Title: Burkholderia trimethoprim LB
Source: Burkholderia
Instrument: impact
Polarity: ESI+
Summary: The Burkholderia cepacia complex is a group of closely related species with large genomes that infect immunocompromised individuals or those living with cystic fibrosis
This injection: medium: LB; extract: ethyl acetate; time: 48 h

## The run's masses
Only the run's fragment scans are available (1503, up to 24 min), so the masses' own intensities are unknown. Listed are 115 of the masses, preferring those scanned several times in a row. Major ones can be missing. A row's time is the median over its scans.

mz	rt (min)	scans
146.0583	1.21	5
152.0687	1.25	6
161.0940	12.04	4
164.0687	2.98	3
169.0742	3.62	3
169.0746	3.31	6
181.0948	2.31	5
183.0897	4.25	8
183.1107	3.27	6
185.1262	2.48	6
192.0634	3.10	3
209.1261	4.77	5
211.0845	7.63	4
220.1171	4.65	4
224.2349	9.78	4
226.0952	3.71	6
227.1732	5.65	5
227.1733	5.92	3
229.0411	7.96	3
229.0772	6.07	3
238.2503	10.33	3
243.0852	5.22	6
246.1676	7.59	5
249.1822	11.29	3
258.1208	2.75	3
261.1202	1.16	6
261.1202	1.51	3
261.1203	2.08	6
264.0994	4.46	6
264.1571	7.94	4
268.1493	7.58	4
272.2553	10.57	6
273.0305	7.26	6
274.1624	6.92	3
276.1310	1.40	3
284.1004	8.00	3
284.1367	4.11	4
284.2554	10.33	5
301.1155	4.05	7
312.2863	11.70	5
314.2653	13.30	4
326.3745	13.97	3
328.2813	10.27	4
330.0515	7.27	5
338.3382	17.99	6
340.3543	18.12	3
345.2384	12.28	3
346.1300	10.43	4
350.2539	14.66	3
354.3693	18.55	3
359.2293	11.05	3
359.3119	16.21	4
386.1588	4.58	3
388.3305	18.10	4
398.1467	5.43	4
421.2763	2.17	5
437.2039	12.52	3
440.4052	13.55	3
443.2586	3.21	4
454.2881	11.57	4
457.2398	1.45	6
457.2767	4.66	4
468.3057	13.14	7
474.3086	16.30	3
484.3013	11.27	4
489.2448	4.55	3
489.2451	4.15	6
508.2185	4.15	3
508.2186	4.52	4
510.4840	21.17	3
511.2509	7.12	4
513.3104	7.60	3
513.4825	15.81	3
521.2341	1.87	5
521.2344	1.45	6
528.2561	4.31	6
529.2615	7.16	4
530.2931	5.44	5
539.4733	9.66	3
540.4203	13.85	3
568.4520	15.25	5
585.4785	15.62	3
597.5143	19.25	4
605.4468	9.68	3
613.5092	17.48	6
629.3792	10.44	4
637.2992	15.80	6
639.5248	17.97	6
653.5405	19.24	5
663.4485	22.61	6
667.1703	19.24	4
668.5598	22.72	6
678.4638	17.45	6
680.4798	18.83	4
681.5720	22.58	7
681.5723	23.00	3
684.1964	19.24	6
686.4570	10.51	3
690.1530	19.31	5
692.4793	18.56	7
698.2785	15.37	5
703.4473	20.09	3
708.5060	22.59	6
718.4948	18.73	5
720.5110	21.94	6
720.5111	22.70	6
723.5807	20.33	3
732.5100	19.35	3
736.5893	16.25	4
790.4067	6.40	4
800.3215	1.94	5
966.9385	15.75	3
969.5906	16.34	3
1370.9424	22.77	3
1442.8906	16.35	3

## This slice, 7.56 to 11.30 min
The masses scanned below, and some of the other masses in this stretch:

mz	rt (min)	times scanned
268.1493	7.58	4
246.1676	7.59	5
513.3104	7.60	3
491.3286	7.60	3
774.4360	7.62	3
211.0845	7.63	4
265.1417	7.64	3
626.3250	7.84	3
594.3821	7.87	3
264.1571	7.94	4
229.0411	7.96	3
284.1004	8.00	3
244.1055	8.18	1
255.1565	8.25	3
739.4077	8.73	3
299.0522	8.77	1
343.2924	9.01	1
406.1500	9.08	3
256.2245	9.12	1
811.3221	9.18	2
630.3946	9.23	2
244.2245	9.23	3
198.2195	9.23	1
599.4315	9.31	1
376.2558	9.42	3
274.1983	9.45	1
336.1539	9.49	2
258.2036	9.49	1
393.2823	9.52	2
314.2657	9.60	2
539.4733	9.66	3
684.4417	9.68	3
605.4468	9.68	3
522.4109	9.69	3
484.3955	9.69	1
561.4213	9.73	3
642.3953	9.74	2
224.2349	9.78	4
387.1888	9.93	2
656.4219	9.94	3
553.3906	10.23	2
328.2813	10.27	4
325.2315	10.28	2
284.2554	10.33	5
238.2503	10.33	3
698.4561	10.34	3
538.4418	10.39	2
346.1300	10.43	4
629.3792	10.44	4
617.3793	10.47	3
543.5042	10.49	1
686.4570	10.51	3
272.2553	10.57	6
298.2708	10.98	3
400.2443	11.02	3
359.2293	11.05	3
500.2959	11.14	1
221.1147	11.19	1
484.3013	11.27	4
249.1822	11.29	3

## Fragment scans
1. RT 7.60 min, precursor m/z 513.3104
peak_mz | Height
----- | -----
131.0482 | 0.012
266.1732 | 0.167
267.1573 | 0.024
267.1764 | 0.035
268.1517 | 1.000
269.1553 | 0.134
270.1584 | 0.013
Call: The ion is C24H46N2NaO8+. This ion alone may not settle the call.
Annotated peaks: 268.1517 = C12H23NNaO4+; 266.1732 = C13H25NNaO3+

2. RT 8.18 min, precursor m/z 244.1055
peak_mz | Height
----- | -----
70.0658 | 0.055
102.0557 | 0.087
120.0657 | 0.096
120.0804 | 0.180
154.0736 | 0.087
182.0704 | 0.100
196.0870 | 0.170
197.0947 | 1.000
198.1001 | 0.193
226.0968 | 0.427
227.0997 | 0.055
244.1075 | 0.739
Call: Likely formula C13H13N3O2 ([M+H]+, ion C13H14N3O2+).
Annotated peaks: 244.1075 = C13H14N3O2+ precursor; 226.0968 = C13H12N3O+ loss of H2O; 197.0947 = C12H11N3+•; 196.0870 = C12H10N3+ loss of CH4O2; 182.0704 = C11H8N3+ loss of C2H6O2; 120.0804 = C8H10N+; 102.0557 = C4H8NO2+; 70.0658 = C4H8N+

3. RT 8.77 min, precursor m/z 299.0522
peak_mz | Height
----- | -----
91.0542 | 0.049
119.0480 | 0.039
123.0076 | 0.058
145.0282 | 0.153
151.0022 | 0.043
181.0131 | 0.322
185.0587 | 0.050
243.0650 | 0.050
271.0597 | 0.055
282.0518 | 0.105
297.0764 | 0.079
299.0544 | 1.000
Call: Likely formula C16H10O6 ([M+H]+, ion C16H11O6+).
Candidates for C16H10O6 [M+H]+, with the chance of each: Irisone B, O=c1c(-c2ccccc2O)coc2cc3c(c(O)c12)OCO3 0.27; Irilone, O=c1c(-c2ccc(O)cc2)coc2cc3c(c(O)c12)OCO3 0.10; O=c1cc(-c2ccccc2O)oc2cc3c(c(O)c12)OCO3 (in silico) 0.06; something else 0.57
Annotated peaks: 299.0544 = C16H11O6+ precursor; 282.0518 = C16H10O5+•; 271.0597 = C15H11O5+ loss of CO; 243.0650 = C14H11O4+ loss of C2O2; 185.0587 = C12H9O2+; 181.0131 = C8H5O5+; 145.0282 = C9H5O2+

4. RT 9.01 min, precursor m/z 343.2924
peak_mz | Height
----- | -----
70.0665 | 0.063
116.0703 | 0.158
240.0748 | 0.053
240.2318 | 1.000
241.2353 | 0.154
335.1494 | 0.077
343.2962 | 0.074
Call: The ion is C19H39N2O3+. Likely class: Carboxylic acids and derivatives.
Annotated peaks: 343.2962 = C19H39N2O3+ precursor; 240.2318 = C15H30NO+; 116.0703 = C5H10NO2+

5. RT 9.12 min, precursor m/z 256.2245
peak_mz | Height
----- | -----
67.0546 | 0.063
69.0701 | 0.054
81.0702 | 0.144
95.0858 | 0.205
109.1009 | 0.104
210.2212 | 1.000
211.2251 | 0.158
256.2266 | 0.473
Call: Likely formula C15H29NO2 ([M+H]+, ion C15H30NO2+).
Annotated peaks: 256.2266 = C15H30NO2+ precursor; 210.2212 = C14H28N+ loss of CH2O2; 109.1009 = C8H13+; 95.0858 = C7H11+; 81.0702 = C6H9+; 69.0701 = C5H9+; 67.0546 = C5H7+

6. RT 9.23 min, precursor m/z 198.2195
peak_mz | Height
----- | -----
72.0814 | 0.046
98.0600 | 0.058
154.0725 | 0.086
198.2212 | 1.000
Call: The ion is C13H28N+. Possibly formed in the source.

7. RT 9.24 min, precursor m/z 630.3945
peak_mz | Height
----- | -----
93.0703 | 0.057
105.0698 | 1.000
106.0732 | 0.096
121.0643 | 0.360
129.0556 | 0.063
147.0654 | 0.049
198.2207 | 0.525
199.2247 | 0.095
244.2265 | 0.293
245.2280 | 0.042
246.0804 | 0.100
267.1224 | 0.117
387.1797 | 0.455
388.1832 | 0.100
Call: Low-mass fragments fit 105.0698 C8H9+, 93.0703 C7H9+. No formula scored well. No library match.

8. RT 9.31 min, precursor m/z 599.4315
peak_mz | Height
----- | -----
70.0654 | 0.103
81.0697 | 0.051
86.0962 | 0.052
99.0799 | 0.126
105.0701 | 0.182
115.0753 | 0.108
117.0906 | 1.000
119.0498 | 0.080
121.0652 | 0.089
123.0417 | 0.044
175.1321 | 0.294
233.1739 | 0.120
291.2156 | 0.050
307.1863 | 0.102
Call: Low-mass fragments fit 121.0652 C8H9O+, 117.0906 C6H13O2+, 115.0753 C6H11O2+, 105.0701 C8H9+, 86.0962 C5H12N+, 81.0697 C6H9+, 70.0654 C4H8N+. No formula scored well. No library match.

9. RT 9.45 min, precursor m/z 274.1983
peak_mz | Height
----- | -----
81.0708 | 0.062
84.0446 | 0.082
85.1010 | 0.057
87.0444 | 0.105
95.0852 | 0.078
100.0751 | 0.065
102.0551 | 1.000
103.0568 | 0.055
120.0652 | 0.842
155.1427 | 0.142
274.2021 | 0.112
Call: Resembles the [M+H]+ spectrum of GABA-C10:0 (CCCCCCCCCC(=O)NCCCC(=O)O, m/z 258.2064); the precursor differs by +O. Likely C14H27NO4, observed as [M+H]+. Probably an extra oxygen (hydroxylated or oxidized form); the site is not known.
Annotated peaks: 274.2021 = C14H28NO4+ precursor; 155.1427 = C10H19O+; 120.0652 = C4H10NO3+; 102.0551 = C4H8NO2+; 95.0852 = C7H11+; 87.0444 = C4H7O2+; 85.1010 = C6H13+; 81.0708 = C6H9+

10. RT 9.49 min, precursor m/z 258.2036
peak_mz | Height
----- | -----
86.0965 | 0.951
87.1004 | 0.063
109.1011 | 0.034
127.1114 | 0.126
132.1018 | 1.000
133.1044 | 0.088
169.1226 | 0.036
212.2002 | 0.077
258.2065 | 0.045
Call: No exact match. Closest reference: Leu-C7:0, CCCCCCC(=O)NC(CC(C)C)C(=O)O ([M+H]+ 244.1907), shifted by +14.0157 (+CH2). Likely C14H27NO3, observed as [M+H]+. Likely change: one more CH2 (methylated form or homolog).
Annotated peaks: 258.2065 = C14H28NO3+ precursor; 212.2002 = C13H26NO+ loss of CH2O2; 132.1018 = C6H14NO2+; 127.1114 = C8H15O+; 109.1011 = C8H13+; 86.0965 = C5H12N+

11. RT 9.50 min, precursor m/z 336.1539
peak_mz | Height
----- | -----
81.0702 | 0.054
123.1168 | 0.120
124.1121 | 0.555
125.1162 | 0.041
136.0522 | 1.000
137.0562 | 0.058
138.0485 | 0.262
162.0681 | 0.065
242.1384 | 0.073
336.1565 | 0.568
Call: The ion is C19H23NNaO3+. This ion alone may not settle the call.
Annotated peaks: 336.1565 = C19H23NNaO3+ precursor; 136.0522 = C8H8O2+•; 124.1121 = C8H14N+; 123.1168 = C9H15+; 81.0702 = C6H9+

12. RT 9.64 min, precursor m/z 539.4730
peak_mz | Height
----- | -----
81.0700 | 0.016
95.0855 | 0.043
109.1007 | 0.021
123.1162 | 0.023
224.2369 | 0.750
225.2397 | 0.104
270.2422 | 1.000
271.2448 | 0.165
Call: The ion is C32H63N2O4+.
Annotated peaks: 270.2422 = C16H32NO2+; 224.2369 = C15H30N+; 95.0855 = C7H11+

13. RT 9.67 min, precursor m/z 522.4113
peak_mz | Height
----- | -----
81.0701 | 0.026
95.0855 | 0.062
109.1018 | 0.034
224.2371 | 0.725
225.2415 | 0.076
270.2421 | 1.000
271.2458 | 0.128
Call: Low-mass fragments fit 95.0855 C7H11+. Tentative formulas, best first: C31H56NO5+ 0.28. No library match.

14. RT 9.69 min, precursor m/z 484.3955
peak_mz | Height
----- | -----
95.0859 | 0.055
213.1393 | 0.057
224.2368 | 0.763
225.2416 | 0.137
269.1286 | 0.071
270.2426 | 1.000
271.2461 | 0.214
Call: Tentative formulas, best first: C28H54NO5+ 0.67. If right, neutral C28H53NO5, [M+H]+. Assuming C28H54NO5+: peaks explained: 270.2426 C16H32NO2+, 224.2368 C15H30N+, 95.0859 C7H11+. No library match.

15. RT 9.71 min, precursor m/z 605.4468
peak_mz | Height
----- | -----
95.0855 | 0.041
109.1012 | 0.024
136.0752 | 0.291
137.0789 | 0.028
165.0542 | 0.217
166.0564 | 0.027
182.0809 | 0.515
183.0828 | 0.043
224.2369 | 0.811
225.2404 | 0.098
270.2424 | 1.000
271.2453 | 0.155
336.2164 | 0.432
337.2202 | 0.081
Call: Tentative formulas, best first: C35H61N2O6+ 0.69. Assuming C35H61N2O6+: assigned product ions: 336.2164 C19H30NO4+, 270.2424 C16H32NO2+, 224.2369 C15H30N+, 182.0809 C9H12NO3+, 165.0542 C9H9O3+, 136.0752 C8H10NO+, 95.0855 C7H11+. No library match.

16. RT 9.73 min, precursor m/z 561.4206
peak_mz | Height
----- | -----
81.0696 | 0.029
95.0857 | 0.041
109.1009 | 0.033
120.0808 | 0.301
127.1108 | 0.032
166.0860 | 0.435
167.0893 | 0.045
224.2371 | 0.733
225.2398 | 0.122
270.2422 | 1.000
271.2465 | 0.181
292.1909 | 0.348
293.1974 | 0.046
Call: Level 4: C33H57N2O5+.
Annotated peaks: 292.1909 = C17H26NO3+; 270.2422 = C16H32NO2+; 224.2371 = C15H30N+; 166.0860 = C9H12NO2+; 120.0808 = C8H10N+; 95.0857 = C7H11+

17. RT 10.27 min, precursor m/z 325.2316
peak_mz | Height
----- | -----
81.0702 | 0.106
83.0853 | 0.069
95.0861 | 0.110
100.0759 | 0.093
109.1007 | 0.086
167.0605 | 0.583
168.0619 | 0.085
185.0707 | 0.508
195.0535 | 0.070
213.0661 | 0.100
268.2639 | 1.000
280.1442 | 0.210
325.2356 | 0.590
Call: Low-mass fragments fit 109.1007 C8H13+, 100.0759 C5H10NO+, 83.0853 C6H11+, 81.0702 C6H9+. No formula scored well. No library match.

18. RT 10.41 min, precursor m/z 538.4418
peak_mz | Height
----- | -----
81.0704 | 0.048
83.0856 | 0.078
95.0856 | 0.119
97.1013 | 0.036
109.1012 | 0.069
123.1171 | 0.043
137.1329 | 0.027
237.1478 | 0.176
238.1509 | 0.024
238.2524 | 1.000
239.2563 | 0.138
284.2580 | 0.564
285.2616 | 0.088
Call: Tentative formulas, best first: C32H60NO5+ 0.89. Assuming C32H60NO5+: fragment formulas: 284.2580 C17H34NO2+, 238.2524 C16H32N+, 237.1478 C14H21O3+, 123.1171 C9H15+, 109.1012 C8H13+, 95.0856 C7H11+, 83.0856 C6H11+, 81.0704 C6H9+. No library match.

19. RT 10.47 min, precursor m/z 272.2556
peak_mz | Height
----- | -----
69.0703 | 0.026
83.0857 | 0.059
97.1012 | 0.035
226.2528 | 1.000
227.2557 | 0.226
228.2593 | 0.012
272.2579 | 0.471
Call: The ion is C16H34NO2+. Likely class: Carboxylic acids and derivatives.
Annotated peaks: 272.2579 = C16H34NO2+ precursor; 226.2528 = C15H32N+ loss of CH2O2; 83.0857 = C6H11+

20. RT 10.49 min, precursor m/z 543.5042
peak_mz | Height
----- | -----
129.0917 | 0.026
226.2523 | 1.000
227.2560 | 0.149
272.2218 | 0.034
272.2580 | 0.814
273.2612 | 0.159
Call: The ion is C32H67N2O4+.
Annotated peaks: 272.2580 = C16H34NO2+; 226.2523 = C15H32N+

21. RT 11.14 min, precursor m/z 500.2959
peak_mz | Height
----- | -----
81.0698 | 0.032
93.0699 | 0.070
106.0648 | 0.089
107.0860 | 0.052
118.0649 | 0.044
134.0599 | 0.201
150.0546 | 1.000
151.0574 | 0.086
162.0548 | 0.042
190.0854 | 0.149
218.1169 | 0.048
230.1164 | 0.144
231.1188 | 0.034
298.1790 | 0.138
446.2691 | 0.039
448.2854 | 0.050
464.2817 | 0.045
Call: Likely formula C29H41NO6 ([M+H]+, ion C29H42NO6+).
Annotated peaks: 218.1169 = C13H16NO2+; 190.0854 = C11H12NO2+; 162.0548 = C9H8NO2+; 150.0546 = C8H8NO2+; 134.0599 = C8H8NO+; 118.0649 = C8H8N+; 107.0860 = C8H11+; 106.0648 = C7H8N+; 93.0699 = C7H9+

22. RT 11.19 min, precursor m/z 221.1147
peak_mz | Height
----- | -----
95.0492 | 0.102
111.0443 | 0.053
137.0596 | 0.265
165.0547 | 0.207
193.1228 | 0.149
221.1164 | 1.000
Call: Likely formula C13H16O3 ([M+H]+, ion C13H17O3+). This scan alone may not settle the call.
Candidates for C13H16O3 [M+H]+, with the chance of each: 8-methoxy-2,2-dimethyl-3,4-dihydrochromene-6-carbaldehyde, COc1cc(C=O)cc2c1OC(C)(C)CC2 0.18; 7-methoxy-2,2-dimethyl-3,4-dihydrochromene-6-carbaldehyde, COc1cc2c(cc1C=O)CCC(C)(C)O2 0.03; 2-hydroxy-4-methoxy-5-(2-methylbut-3-en-2-yl)benzaldehyde, C=CC(C)(C)c1cc(C=O)c(O)cc1OC 0.03; something else 0.76
Annotated peaks: 221.1164 = C13H17O3+ precursor; 193.1228 = C12H17O2+ loss of CO; 165.0547 = C9H9O3+ loss of C4H8; 137.0596 = C8H9O2+ loss of C5H8O; 111.0443 = C6H7O2+; 95.0492 = C6H7O+

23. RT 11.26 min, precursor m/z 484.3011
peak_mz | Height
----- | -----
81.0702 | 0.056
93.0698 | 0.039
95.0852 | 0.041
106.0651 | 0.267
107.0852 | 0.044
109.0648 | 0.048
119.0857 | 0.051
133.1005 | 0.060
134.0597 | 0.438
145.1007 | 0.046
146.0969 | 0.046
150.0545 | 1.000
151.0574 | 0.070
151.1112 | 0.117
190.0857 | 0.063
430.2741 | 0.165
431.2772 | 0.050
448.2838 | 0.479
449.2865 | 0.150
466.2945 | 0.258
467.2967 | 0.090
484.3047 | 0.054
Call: The ion is C29H42NO5+.
Annotated peaks: 484.3047 = C29H42NO5+ precursor; 466.2945 = C29H40NO4+ loss of H2O; 448.2838 = C29H38NO3+ loss of 2 H2O; 430.2741 = C29H36NO2+ loss of 3 H2O; 190.0857 = C11H12NO2+; 151.1112 = C10H15O+; 150.0545 = C8H8NO2+; 146.0969 = C10H12N+; 145.1007 = C11H13+; 134.0597 = C8H8NO+; 133.1005 = C10H13+; 119.0857 = C9H11+; 109.0648 = C7H9O+; 107.0852 = C8H11+; 106.0651 = C7H8N+; 95.0852 = C7H11+; 81.0702 = C6H9+

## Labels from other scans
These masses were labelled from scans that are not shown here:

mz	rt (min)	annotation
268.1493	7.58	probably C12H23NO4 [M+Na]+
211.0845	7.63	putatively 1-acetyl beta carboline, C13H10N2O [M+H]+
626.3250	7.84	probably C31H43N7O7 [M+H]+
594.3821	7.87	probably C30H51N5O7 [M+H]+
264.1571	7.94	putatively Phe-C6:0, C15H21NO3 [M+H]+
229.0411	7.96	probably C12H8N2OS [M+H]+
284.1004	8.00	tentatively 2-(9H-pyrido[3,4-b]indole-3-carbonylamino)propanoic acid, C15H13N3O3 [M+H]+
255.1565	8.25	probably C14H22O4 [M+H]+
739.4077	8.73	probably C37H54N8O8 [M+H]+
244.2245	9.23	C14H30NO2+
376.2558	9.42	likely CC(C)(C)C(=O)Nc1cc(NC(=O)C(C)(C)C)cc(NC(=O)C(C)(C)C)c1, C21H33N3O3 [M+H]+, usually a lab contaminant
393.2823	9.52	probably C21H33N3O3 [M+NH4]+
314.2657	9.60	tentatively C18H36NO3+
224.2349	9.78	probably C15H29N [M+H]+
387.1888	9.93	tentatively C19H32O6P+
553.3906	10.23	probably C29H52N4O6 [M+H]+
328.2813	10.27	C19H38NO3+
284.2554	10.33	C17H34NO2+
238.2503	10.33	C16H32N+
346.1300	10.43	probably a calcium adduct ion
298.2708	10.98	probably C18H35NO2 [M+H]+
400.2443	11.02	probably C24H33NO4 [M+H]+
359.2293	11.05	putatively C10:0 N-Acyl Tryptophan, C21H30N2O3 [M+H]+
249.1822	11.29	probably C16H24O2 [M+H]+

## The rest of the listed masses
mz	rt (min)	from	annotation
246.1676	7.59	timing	probably [M+H]+ of the molecule that gives 268.1493 (C12H23NO4)
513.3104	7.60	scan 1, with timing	probably [2M+Na]+ of the molecule that gives 268.1493 (C12H23NO4)
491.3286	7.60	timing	probably [2M+H]+ of the molecule that gives 268.1493 (C12H23NO4)
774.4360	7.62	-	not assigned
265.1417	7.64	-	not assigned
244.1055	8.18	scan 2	probably C13H13N3O2 [M+H]+
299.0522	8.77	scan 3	probably C16H10O6 [M+H]+
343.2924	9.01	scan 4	C19H39N2O3+
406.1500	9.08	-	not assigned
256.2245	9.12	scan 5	probably C15H29NO2 [M+H]+
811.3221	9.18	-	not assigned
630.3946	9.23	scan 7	not assigned
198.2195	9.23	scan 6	probably C13H28N+
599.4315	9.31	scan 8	not assigned
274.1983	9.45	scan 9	probably C14H27NO4 [M+H]+
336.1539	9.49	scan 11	probably C19H23NNaO3+
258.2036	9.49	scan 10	probably C14H27NO3 [M+H]+
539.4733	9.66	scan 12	C32H63N2O4+
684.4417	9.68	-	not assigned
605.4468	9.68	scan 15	not assigned
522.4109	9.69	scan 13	not assigned
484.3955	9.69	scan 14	not assigned
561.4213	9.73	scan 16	C33H57N2O5+
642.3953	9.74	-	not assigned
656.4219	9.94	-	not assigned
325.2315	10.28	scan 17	not assigned
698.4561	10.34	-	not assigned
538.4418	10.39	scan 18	not assigned
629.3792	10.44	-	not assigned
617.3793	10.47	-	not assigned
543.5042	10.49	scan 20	C32H67N2O4+
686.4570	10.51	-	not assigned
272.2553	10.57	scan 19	C16H34NO2+
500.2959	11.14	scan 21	probably C29H41NO6 [M+H]+
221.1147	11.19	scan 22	probably C13H16O3 [M+H]+
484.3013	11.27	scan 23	C29H42NO5+

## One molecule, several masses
- At 7.58 min, 4 masses probably come from one molecule, C12H23NO4: 268.1493 [M+Na]+, 246.1676 [M+H]+, 491.3286 [2M+H]+ and 513.3104 [2M+Na]+.